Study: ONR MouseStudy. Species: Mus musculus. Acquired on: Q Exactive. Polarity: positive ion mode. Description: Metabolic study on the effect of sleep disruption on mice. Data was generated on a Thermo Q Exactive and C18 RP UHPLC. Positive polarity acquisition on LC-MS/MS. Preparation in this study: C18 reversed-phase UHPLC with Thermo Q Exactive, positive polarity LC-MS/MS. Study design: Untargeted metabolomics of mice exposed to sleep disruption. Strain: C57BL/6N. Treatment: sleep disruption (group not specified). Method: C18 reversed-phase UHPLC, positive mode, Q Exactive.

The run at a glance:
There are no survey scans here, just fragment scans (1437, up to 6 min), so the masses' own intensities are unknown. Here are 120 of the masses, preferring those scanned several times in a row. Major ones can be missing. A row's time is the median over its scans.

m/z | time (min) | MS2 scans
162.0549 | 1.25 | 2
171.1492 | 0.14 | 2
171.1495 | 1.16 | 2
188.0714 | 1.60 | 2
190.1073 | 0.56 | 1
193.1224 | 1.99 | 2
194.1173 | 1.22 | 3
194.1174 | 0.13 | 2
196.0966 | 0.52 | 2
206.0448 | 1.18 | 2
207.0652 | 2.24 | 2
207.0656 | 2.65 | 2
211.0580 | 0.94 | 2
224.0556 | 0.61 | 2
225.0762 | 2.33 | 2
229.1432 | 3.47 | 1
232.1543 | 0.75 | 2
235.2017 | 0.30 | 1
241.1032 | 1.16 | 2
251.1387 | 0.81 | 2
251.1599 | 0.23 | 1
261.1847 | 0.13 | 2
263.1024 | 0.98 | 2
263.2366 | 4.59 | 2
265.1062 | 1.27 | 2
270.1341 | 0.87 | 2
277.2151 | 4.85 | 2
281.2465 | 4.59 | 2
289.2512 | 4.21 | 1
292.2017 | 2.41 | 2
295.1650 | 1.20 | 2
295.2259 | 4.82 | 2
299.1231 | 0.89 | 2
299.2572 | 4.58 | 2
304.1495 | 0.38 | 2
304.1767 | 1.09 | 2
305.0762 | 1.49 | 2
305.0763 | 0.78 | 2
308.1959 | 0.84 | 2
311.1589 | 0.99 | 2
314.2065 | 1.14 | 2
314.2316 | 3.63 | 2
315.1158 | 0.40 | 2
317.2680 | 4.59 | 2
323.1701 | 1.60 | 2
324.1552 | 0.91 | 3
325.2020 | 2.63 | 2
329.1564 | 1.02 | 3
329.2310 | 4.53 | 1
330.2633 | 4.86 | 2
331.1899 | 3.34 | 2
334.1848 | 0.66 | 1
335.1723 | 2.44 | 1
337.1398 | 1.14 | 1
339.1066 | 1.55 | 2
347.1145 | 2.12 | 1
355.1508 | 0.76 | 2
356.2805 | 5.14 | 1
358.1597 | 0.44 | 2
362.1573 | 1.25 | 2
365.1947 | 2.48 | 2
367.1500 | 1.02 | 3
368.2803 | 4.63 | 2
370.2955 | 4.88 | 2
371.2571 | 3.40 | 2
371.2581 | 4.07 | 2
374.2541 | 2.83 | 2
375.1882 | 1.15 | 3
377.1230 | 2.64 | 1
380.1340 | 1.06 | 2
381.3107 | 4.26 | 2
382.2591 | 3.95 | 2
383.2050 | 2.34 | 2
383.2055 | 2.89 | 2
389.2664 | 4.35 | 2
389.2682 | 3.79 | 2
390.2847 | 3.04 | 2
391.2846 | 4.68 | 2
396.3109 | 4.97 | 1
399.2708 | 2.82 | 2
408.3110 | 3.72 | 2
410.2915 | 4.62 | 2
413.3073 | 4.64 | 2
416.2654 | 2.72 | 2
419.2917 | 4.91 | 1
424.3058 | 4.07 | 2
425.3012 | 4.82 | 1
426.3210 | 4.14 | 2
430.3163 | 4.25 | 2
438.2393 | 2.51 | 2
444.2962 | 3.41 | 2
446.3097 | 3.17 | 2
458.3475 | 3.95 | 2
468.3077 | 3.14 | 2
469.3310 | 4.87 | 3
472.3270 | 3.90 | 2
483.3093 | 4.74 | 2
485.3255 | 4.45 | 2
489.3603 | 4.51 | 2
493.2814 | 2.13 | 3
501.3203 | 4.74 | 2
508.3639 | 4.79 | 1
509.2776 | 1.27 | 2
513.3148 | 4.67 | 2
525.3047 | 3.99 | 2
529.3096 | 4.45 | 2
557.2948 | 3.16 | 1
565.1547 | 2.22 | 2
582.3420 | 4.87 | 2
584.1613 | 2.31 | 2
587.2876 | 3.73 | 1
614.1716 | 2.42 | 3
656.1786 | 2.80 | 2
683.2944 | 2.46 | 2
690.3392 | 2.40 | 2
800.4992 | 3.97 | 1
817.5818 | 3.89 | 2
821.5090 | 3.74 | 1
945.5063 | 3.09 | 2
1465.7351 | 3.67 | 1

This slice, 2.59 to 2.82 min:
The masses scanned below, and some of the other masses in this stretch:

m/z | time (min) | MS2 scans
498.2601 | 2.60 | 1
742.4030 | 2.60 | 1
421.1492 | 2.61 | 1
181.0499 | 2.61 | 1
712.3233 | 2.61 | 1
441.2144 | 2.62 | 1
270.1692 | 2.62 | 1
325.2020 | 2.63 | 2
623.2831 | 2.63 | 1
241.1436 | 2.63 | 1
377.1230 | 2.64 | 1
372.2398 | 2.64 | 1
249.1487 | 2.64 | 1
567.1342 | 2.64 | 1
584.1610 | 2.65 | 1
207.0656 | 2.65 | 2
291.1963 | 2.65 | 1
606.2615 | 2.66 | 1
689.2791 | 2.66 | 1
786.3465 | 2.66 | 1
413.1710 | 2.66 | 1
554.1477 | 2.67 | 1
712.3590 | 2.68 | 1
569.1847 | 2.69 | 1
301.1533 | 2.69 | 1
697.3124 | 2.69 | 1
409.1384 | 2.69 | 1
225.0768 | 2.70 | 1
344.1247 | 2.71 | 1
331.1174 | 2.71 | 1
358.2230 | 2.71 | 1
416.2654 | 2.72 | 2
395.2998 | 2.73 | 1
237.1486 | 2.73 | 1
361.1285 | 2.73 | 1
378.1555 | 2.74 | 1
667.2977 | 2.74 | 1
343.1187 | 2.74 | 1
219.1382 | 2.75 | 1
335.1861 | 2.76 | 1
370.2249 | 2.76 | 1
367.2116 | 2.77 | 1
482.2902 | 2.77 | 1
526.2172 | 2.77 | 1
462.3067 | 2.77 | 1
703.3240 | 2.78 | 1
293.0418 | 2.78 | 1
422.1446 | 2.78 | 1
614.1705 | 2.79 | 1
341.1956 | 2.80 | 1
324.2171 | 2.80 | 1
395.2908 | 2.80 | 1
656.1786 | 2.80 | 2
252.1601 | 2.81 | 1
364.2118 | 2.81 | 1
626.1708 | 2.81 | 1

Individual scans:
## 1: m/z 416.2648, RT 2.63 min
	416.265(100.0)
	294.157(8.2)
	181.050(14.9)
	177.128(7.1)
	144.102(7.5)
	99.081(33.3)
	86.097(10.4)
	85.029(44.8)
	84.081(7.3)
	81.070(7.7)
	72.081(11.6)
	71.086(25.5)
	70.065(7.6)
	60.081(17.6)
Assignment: Tentatively the lipid CAR 14:2;O3 (C21H37NO7, [M+H]+).
Fragment ions:
416.265 = C21H38NO7+ (precursor)
181.050 = C9H9O4+
177.128 = C12H17O+
144.102 = C7H14NO2+
99.081 = C6H11O+
86.097 = C5H12N+
85.029 = C4H5O2+
84.081 = C5H10N+
81.070 = C6H9+
72.081 = C4H10N+
71.086 = C5H11+
70.065 = C4H8N+
60.081 = C3H10N+

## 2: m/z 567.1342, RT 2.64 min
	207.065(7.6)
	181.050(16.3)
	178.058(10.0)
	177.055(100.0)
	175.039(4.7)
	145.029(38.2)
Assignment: Best ion formula, uncertain: C25H27O15+.
Fragment ions:
207.065 = C11H11O4+
181.050 = C9H9O4+
177.055 = C10H9O3+
175.039 = C10H7O3+
145.029 = C9H5O2+
Candidates for C25H26O15 [M+H]+, with the chance of each:
COc1cc(C=CC(=O)OC(C(=O)O)C(O)C(O)C(OC(=O)c2cc(OC)c(O)c(OC)c2)C(=O)O)ccc1O (in silico): 0.13
not listed: 0.87

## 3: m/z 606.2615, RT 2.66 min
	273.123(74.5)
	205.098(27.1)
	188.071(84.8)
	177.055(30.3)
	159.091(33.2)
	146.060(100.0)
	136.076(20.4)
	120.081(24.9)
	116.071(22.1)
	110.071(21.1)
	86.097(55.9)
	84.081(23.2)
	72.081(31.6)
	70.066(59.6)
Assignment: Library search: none. Tentative formulas, best first: C24H40N5O13+, score 0.13. Low-mass fragments fit 159.091 C10H11N2+, 120.081 C8H10N+, 116.071 C5H10NO2+, 86.097 C5H12N+, 84.081 C5H10N+, 72.081 C4H10N+, 70.066 C4H8N+. Possible markers: 159.091 (tryptophan immonium), 120.081 (phenylalanine immonium), 86.097 (leucine or isoleucine immonium).

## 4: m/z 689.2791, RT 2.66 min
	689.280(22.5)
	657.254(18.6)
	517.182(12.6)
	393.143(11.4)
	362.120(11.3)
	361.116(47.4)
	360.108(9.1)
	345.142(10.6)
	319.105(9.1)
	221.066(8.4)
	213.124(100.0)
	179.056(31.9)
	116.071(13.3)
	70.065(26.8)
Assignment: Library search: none. Tentative formulas, best first: C29H46N4O13P+, score 0.87; C27H49N2O16S+, score 0.12. The first would be C29H45N4O13P as [M+H]+. Assuming C29H46N4O13P+: fragments: 657.254 C28H42N4O12P+, 393.143 C15H26N2O8P+, 360.108 C18H18NO7+, 213.124 C10H17N2O3+, 116.071 C5H10NO2+, 70.065 C4H8N+. Neutral losses: CH4O to 657.254.

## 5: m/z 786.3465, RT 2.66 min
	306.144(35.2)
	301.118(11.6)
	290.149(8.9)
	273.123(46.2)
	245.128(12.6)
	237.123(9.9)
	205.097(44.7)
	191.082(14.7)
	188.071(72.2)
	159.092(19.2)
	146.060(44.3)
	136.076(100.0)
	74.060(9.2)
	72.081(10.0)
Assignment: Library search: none. Formula: undetermined. Low-mass fragments fit 159.092 C10H11N2+, 74.060 C3H8NO+, 72.081 C4H10N+. Possible markers: 159.092 (tryptophan immonium).

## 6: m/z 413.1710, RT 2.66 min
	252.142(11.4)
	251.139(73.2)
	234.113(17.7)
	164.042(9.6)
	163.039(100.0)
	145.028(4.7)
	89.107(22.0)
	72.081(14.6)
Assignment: [M+H]+ of C22H24N2O6; best candidate, uncertain: Dicaffeoylputrescine, O=C(C=Cc1ccc(O)c(O)c1)NCCCCNC(=O)C=Cc1ccc(O)c(O)c1. Likely class: Cinnamic acids and derivatives.
Fragment ions:
251.139 = C13H19N2O3+
234.113 = C13H16NO3+
163.039 = C9H7O3+
145.028 = C9H5O2+
89.107 = C4H13N2+
72.081 = C4H10N+
Candidates for C22H24N2O6 [M+H]+, with the chance of each:
Dicaffeoylputrescine, O=C(C=Cc1ccc(O)c(O)c1)NCCCCNC(=O)C=Cc1ccc(O)c(O)c1: 0.65
not listed: 0.35

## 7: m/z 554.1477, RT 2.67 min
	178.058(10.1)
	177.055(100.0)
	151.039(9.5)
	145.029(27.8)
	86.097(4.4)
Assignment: Ion C24H28NO14+, likely [M+NH4]+ of C24H24O14; structure open.
Fragment ions:
177.055 = C10H9O3+
151.039 = C8H7O3+
145.029 = C9H5O2+
Candidates for C24H24O14 [M+NH4]+, with the chance of each:
COc1cc(C=CC(=O)OC(C(O)C(=O)O)C(O)C(OC(=O)c2ccc(O)c(OC)c2)C(=O)O)ccc1O (in silico): 0.07
COc1cc(C=CC(=O)OC(C(=O)O)C(O)C(O)C(OC(=O)c2ccc(O)c(OC)c2)C(=O)O)ccc1O (in silico): 0.06
not listed: 0.87

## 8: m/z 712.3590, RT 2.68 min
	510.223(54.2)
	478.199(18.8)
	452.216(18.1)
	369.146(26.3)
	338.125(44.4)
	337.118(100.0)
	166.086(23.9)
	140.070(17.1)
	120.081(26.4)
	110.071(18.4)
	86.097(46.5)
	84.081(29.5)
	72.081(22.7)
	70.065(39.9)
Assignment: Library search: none. Formula: undetermined. Low-mass fragments fit 120.081 C8H10N+, 86.097 C5H12N+, 84.081 C5H10N+, 72.081 C4H10N+, 70.065 C4H8N+. Possible markers: 120.081 (phenylalanine immonium), 86.097 (leucine or isoleucine immonium), 84.081 (lysine or pipecolate immonium).

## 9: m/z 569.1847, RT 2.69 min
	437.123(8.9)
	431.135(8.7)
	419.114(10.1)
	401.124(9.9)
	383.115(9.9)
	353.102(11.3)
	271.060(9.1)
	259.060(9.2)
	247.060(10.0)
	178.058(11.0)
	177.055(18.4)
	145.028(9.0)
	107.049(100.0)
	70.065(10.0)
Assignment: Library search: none. Formula: undetermined. Low-mass fragments fit 70.065 C4H8N+.

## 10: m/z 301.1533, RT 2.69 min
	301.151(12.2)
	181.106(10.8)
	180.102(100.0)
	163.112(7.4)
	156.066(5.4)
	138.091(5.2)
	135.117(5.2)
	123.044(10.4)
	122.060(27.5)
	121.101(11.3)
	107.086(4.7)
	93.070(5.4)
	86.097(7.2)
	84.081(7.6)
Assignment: Best ion formula, uncertain: C17H21N2O3+. The call may need more than this one scan.
Fragment ions:
180.102 = C10H14NO2+
163.112 = C11H15O+
156.066 = C7H10NO3+
138.091 = C8H12NO+
135.117 = C10H15+
123.044 = C7H7O2+
122.060 = C7H8NO+
107.086 = C8H11+
93.070 = C7H9+
86.097 = C5H12N+
84.081 = C5H10N+

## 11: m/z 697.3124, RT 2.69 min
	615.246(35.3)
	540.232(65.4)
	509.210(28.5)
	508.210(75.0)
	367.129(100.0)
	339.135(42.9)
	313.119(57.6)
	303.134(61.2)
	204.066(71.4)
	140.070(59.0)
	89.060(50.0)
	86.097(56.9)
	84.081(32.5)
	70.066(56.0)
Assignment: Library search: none. Formula: undetermined. Low-mass fragments fit 89.060 C4H9O2+, 86.097 C5H12N+, 84.081 C5H10N+, 70.066 C4H8N+. Possible markers: 89.060 (polyethylene glycol unit), 86.097 (leucine or isoleucine immonium), 84.081 (lysine or pipecolate immonium).

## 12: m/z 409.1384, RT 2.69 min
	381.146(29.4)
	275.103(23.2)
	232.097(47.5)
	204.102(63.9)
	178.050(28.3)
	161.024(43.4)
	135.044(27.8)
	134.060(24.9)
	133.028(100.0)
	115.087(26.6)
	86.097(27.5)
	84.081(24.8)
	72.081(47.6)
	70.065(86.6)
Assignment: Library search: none. Tentative formulas, best first: C22H21N2O6+, score 0.30. Neutral losses: CO to 381.146. Low-mass fragments fit 115.087 C5H11N2O+, 86.097 C5H12N+, 84.081 C5H10N+, 72.081 C4H10N+, 70.065 C4H8N+. Possible markers: 86.097 (leucine or isoleucine immonium), 84.081 (lysine or pipecolate immonium), 70.065 (proline immonium).

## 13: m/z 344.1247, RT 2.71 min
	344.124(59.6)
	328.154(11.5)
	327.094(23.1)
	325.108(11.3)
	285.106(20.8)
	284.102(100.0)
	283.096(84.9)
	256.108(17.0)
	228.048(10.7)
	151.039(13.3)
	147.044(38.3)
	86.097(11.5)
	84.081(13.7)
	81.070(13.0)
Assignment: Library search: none. Tentative formulas, best first: C15H20F2N3O2S+, score 0.46; C17H18N3O5+, score 0.14. Low-mass fragments fit 86.097 C5H12N+, 84.081 C5H10N+, 81.070 C6H9+.

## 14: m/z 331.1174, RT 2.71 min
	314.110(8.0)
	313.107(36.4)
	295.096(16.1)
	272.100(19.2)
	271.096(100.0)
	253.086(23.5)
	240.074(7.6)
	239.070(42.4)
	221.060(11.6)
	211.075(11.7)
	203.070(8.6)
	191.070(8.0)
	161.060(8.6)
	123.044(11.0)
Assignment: Composition C18H19O6+; not identified further.
Fragment ions:
313.107 = C18H17O5+
295.096 = C18H15O4+
271.096 = C16H15O4+
253.086 = C16H13O3+
239.070 = C15H11O3+
221.060 = C15H9O2+
211.075 = C14H11O2+
203.070 = C12H11O3+
191.070 = C11H11O3+
161.060 = C10H9O2+
123.044 = C7H7O2+

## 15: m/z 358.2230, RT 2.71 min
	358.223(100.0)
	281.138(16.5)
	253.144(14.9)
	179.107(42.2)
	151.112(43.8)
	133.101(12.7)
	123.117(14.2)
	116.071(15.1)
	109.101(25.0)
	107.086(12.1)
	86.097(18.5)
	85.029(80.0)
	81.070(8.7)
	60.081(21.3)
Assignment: [M+H]+ of CAR 11:2;O2, C18H31NO6 (rule-based lipid annotation).
Fragment ions:
358.223 = C18H32NO6+ (precursor)
281.138 = C15H21O5+
253.144 = C14H21O4+
179.107 = C11H15O2+
151.112 = C10H15O+
133.101 = C10H13+
123.117 = C9H15+
116.071 = C5H10NO2+
109.101 = C8H13+
107.086 = C8H11+
86.097 = C5H12N+
85.029 = C4H5O2+
81.070 = C6H9+
60.081 = C3H10N+

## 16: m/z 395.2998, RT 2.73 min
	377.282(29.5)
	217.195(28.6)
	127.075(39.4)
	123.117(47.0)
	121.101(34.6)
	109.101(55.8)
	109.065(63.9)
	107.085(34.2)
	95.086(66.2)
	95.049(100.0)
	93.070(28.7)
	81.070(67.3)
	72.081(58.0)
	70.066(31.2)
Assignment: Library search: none. Formula: undetermined. Low-mass fragments fit 123.117 C9H15+, 109.101 C8H13+, 107.085 C8H11+, 95.086 C7H11+, 93.070 C7H9+, 81.070 C6H9+, 72.081 C4H10N+, 70.066 C4H8N+. Possible markers: 70.066 (proline immonium).

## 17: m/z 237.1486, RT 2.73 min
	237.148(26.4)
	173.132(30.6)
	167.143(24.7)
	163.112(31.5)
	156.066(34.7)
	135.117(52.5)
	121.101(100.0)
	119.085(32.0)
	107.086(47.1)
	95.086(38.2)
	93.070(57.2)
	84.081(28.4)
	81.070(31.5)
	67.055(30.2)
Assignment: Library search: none. Formula: undetermined. Neutral losses: CH2O2 + H2O to 173.132. Low-mass fragments fit 173.132 C13H17+, 135.117 C10H15+, 119.085 C9H11+, 107.086 C8H11+, 95.086 C7H11+, 93.070 C7H9+, 84.081 C5H10N+, 81.070 C6H9+, 67.055 C5H7+. Possible markers: 84.081 (lysine or pipecolate immonium).

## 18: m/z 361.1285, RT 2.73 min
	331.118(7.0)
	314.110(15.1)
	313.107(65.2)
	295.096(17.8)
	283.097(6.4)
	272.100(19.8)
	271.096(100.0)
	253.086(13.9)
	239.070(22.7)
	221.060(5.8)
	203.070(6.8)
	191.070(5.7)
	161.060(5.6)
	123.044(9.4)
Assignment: Best ion formula, uncertain: C19H21O7+. Another ion of the same compound would help confirm this.
Fragment ions:
331.118 = C18H19O6+
313.107 = C18H17O5+
295.096 = C18H15O4+
283.097 = C17H15O4+
271.096 = C16H15O4+
253.086 = C16H13O3+
239.070 = C15H11O3+
203.070 = C12H11O3+
191.070 = C11H11O3+
161.060 = C10H9O2+
123.044 = C7H7O2+

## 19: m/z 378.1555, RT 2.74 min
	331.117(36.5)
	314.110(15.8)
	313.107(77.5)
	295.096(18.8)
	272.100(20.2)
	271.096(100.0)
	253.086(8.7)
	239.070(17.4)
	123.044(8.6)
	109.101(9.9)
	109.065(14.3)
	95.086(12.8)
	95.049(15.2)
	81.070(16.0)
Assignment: Ion C19H24NO7+, likely [M+NH4]+ of C19H20O7; structure open.
Fragment ions:
331.117 = C18H19O6+
313.107 = C18H17O5+
295.096 = C18H15O4+
271.096 = C16H15O4+
253.086 = C16H13O3+
123.044 = C7H7O2+
109.101 = C8H13+
109.065 = C7H9O+
95.086 = C7H11+
95.049 = C6H7O+
81.070 = C6H9+

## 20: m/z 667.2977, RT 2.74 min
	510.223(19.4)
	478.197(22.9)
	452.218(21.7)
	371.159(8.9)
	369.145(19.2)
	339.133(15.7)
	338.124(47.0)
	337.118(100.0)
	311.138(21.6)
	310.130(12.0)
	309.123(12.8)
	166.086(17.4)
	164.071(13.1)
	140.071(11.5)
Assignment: Ion C34H43N4O10+, likely [M+H]+ of C34H42N4O10; structure open.
Fragment ions:
510.223 = C27H32N3O7+
478.197 = C26H28N3O6+
452.218 = C25H30N3O5+
371.159 = C20H23N2O5+
369.145 = C20H21N2O5+
339.133 = C19H19N2O4+
337.118 = C19H17N2O4+
311.138 = C18H19N2O3+
310.130 = C15H20NO6+
309.123 = C18H17N2O3+
166.086 = C9H12NO2+
164.071 = C9H10NO2+
140.071 = C7H10NO2+
Candidates for C34H42N4O10 [M+H]+, with the chance of each:
COC(=O)C1C(=O)c2c([nH]c(CC3NC(=O)C(C)=C3CCO)c2C)C1c1[nH]c(CC2NC(=O)C(C(O)CO)=C2C)c(C)c1CCC(=O)O (in silico): 0.16
not listed: 0.84

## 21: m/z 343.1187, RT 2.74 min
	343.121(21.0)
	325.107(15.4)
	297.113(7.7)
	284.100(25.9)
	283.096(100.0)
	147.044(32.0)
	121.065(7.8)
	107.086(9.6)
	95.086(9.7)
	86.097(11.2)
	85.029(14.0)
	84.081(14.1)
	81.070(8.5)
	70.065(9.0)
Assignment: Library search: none. Tentative formulas, best first: C20H15N4O2+, score 0.57. The first would be C20H14N4O2 as [M+H]+. Assuming C20H15N4O2+: fragment formulas: 325.107 C20H13N4O+, 297.113 C19H13N4+, 283.096 C18H11N4+, 147.044 C9H7O2+, 121.065 C8H9O+, 85.029 C4H5O2+. Neutral losses: H2O to 325.107.

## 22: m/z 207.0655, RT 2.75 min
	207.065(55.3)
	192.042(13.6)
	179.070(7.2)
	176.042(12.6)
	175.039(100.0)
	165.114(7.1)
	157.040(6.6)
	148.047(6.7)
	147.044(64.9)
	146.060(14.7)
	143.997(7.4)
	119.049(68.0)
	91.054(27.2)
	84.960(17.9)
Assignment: Composition C11H11O4+; not identified further. Likely class: Cinnamic acids and derivatives.
Fragment ions:
207.065 = C11H11O4+ (precursor)
192.042 = C10H8O4+•
179.070 = C10H11O3+
175.039 = C10H7O3+
147.044 = C9H7O2+
119.049 = C8H7O+
91.054 = C7H7+

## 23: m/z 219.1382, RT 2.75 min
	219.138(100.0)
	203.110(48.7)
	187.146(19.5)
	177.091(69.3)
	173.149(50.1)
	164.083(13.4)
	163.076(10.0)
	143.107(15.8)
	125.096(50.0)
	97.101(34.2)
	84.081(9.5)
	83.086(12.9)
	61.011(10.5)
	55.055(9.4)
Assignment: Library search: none. Formula: undetermined. Neutral losses: C3H6 to 177.091, C4H8 to 163.076. Low-mass fragments fit 97.101 C7H13+, 84.081 C5H10N+, 83.086 C6H11+, 55.055 C4H7+.

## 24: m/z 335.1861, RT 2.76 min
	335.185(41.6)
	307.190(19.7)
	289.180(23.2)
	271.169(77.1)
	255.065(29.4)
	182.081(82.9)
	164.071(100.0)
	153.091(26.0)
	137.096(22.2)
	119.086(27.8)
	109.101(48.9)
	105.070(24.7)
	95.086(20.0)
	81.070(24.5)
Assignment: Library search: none. Formula: undetermined. Neutral losses: CH2O2 to 289.180, CH2O2 + H2O to 271.169. Low-mass fragments fit 119.086 C9H11+, 109.101 C8H13+, 105.070 C8H9+, 95.086 C7H11+, 81.070 C6H9+.

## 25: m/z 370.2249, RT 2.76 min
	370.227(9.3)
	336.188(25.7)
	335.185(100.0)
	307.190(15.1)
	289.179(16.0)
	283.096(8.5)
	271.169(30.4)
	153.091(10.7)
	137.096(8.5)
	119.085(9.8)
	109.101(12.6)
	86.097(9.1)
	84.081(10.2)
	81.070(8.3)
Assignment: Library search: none. Formula: undetermined. Low-mass fragments fit 119.085 C9H11+, 109.101 C8H13+, 86.097 C5H12N+, 84.081 C5H10N+, 81.070 C6H9+.

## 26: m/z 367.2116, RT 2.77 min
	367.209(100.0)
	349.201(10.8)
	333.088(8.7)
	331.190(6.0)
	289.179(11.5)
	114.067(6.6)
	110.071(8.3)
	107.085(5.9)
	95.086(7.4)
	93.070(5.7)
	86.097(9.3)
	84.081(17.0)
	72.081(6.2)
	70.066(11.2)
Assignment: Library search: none. Formula: undetermined. Neutral losses: H2O to 349.201, 2 H2O to 331.190. Low-mass fragments fit 107.085 C8H11+, 95.086 C7H11+, 93.070 C7H9+, 86.097 C5H12N+, 84.081 C5H10N+, 72.081 C4H10N+, 70.066 C4H8N+. Possible markers: 86.097 (leucine or isoleucine immonium), 84.081 (lysine or pipecolate immonium), 70.066 (proline immonium).

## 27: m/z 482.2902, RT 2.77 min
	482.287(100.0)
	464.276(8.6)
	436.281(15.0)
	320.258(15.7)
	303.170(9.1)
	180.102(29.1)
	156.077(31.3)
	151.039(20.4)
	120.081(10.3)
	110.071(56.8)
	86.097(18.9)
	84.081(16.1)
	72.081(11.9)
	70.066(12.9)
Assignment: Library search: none. Formula: undetermined. Low-mass fragments fit 120.081 C8H10N+, 86.097 C5H12N+, 84.081 C5H10N+, 72.081 C4H10N+, 70.066 C4H8N+. Possible markers: 120.081 (phenylalanine immonium), 86.097 (leucine or isoleucine immonium), 84.081 (lysine or pipecolate immonium).

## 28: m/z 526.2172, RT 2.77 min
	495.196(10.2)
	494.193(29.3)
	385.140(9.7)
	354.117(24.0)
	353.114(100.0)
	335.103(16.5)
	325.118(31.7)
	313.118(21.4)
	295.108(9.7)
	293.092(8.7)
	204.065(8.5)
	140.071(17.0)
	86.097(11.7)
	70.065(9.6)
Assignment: Best ion formula, uncertain: C27H32N3O8+.
Fragment ions:
494.193 = C26H28N3O7+
385.140 = C20H21N2O6+
353.114 = C19H17N2O5+
335.103 = C19H15N2O4+
325.118 = C18H17N2O4+
313.118 = C17H17N2O4+
295.108 = C17H15N2O3+
293.092 = C17H13N2O3+
204.065 = C11H10NO3+
140.071 = C7H10NO2+
86.097 = C5H12N+
70.065 = C4H8N+

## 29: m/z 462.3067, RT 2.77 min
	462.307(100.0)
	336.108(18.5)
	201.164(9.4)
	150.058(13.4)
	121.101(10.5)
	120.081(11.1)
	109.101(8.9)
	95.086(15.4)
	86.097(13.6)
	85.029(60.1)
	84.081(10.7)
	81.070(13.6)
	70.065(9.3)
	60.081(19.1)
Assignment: Ion C23H44NO8+, likely [M+H]+ of C23H43NO8; structure open. This scan alone may not settle the call.
Fragment ions:
462.307 = C23H44NO8+ (precursor)
201.164 = C15H21+
120.081 = C8H10N+
109.101 = C8H13+
95.086 = C7H11+
86.097 = C5H12N+
85.029 = C4H5O2+
84.081 = C5H10N+
81.070 = C6H9+
70.065 = C4H8N+
60.081 = C3H10N+

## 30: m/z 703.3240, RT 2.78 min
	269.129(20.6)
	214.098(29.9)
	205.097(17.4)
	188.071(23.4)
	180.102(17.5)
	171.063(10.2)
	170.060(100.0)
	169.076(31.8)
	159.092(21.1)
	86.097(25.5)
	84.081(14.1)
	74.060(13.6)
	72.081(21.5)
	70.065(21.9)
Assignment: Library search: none. Formula: undetermined. Low-mass fragments fit 159.092 C10H11N2+, 86.097 C5H12N+, 84.081 C5H10N+, 74.060 C3H8NO+, 72.081 C4H10N+, 70.065 C4H8N+. Possible markers: 159.092 (tryptophan immonium), 86.097 (leucine or isoleucine immonium), 70.065 (proline immonium).

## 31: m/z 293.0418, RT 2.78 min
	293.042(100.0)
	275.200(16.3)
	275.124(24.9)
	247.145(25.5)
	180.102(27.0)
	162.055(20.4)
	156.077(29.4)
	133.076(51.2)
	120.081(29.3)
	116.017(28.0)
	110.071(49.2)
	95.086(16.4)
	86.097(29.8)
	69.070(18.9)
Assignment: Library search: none. Formula: undetermined. Low-mass fragments fit 133.076 C8H9N2+, 95.086 C7H11+, 86.097 C5H12N+, 69.070 C5H9+. Possible markers: 86.097 (leucine or isoleucine immonium).

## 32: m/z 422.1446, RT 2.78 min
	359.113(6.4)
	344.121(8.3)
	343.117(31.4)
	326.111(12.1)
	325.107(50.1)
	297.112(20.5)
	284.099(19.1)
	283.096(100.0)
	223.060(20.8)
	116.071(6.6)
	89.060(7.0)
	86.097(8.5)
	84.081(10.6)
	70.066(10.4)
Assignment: Ion C20H24NO9+, likely [M+NH4]+ of C20H20O9; structure open.
Fragment ions:
359.113 = C19H19O7+
343.117 = C19H19O6+
325.107 = C19H17O5+
297.112 = C18H17O4+
283.096 = C17H15O4+
223.060 = C11H11O5+
89.060 = C4H9O2+

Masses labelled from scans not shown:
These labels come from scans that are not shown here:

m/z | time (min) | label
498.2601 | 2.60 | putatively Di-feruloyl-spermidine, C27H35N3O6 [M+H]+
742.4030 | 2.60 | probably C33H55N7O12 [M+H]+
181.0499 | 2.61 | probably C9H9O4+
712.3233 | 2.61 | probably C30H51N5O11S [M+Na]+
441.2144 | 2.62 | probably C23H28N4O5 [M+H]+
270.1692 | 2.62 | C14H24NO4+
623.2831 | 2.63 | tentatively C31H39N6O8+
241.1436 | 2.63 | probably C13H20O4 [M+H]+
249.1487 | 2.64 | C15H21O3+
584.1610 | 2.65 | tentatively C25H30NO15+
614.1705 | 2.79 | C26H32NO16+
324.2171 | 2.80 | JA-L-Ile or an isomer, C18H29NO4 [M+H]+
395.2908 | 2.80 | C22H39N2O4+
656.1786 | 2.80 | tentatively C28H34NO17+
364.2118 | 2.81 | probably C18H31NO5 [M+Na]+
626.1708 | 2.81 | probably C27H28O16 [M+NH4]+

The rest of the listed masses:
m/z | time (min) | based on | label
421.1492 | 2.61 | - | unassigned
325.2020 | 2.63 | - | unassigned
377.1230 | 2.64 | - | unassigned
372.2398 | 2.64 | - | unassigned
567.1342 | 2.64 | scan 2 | tentatively C25H27O15+
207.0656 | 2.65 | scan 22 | C11H11O4+
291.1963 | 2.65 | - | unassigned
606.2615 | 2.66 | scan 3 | unassigned
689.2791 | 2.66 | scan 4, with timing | probably [M+Na]+ of the molecule that gives 667.2977 (C34H42N4O10)
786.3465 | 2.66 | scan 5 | unassigned
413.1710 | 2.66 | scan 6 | tentatively Dicaffeoylputrescine, C22H24N2O6 [M+H]+
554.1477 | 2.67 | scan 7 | probably C24H24O14 [M+NH4]+
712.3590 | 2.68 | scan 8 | unassigned
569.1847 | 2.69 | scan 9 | unassigned
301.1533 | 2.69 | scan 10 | tentatively C17H21N2O3+
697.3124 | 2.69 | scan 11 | unassigned
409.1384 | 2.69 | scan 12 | unassigned
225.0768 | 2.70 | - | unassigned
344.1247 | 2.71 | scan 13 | unassigned
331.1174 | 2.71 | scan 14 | C18H19O6+
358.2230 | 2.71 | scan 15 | CAR 11:2;O2, C18H31NO6 [M+H]+
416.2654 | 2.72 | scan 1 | tentatively CAR 14:2;O3, C21H37NO7 [M+H]+
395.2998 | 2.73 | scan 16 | unassigned
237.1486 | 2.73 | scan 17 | unassigned
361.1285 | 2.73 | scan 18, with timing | probably [M+H]+ of the molecule that gives 378.1555 (C19H20O7)
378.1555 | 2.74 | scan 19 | probably C19H20O7 [M+NH4]+
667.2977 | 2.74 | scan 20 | probably C34H42N4O10 [M+H]+
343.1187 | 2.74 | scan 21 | unassigned
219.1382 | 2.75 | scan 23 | unassigned
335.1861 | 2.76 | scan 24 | unassigned
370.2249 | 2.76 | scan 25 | unassigned
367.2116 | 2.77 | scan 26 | unassigned
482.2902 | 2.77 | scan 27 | unassigned
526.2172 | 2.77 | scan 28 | tentatively C27H32N3O8+
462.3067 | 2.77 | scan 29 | probably C23H43NO8 [M+H]+
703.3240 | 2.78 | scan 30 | unassigned
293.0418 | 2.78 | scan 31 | unassigned
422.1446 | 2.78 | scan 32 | probably C20H20O9 [M+NH4]+
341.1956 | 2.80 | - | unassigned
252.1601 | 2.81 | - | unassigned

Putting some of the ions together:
- At 2.74 min, 2 masses probably come from one molecule, C19H20O7: 378.1555 [M+NH4]+ and 361.1285 [M+H]+.
- At 2.74 min, 2 masses probably come from one molecule, C34H42N4O10: 667.2977 [M+H]+ and 689.2791 [M+Na]+.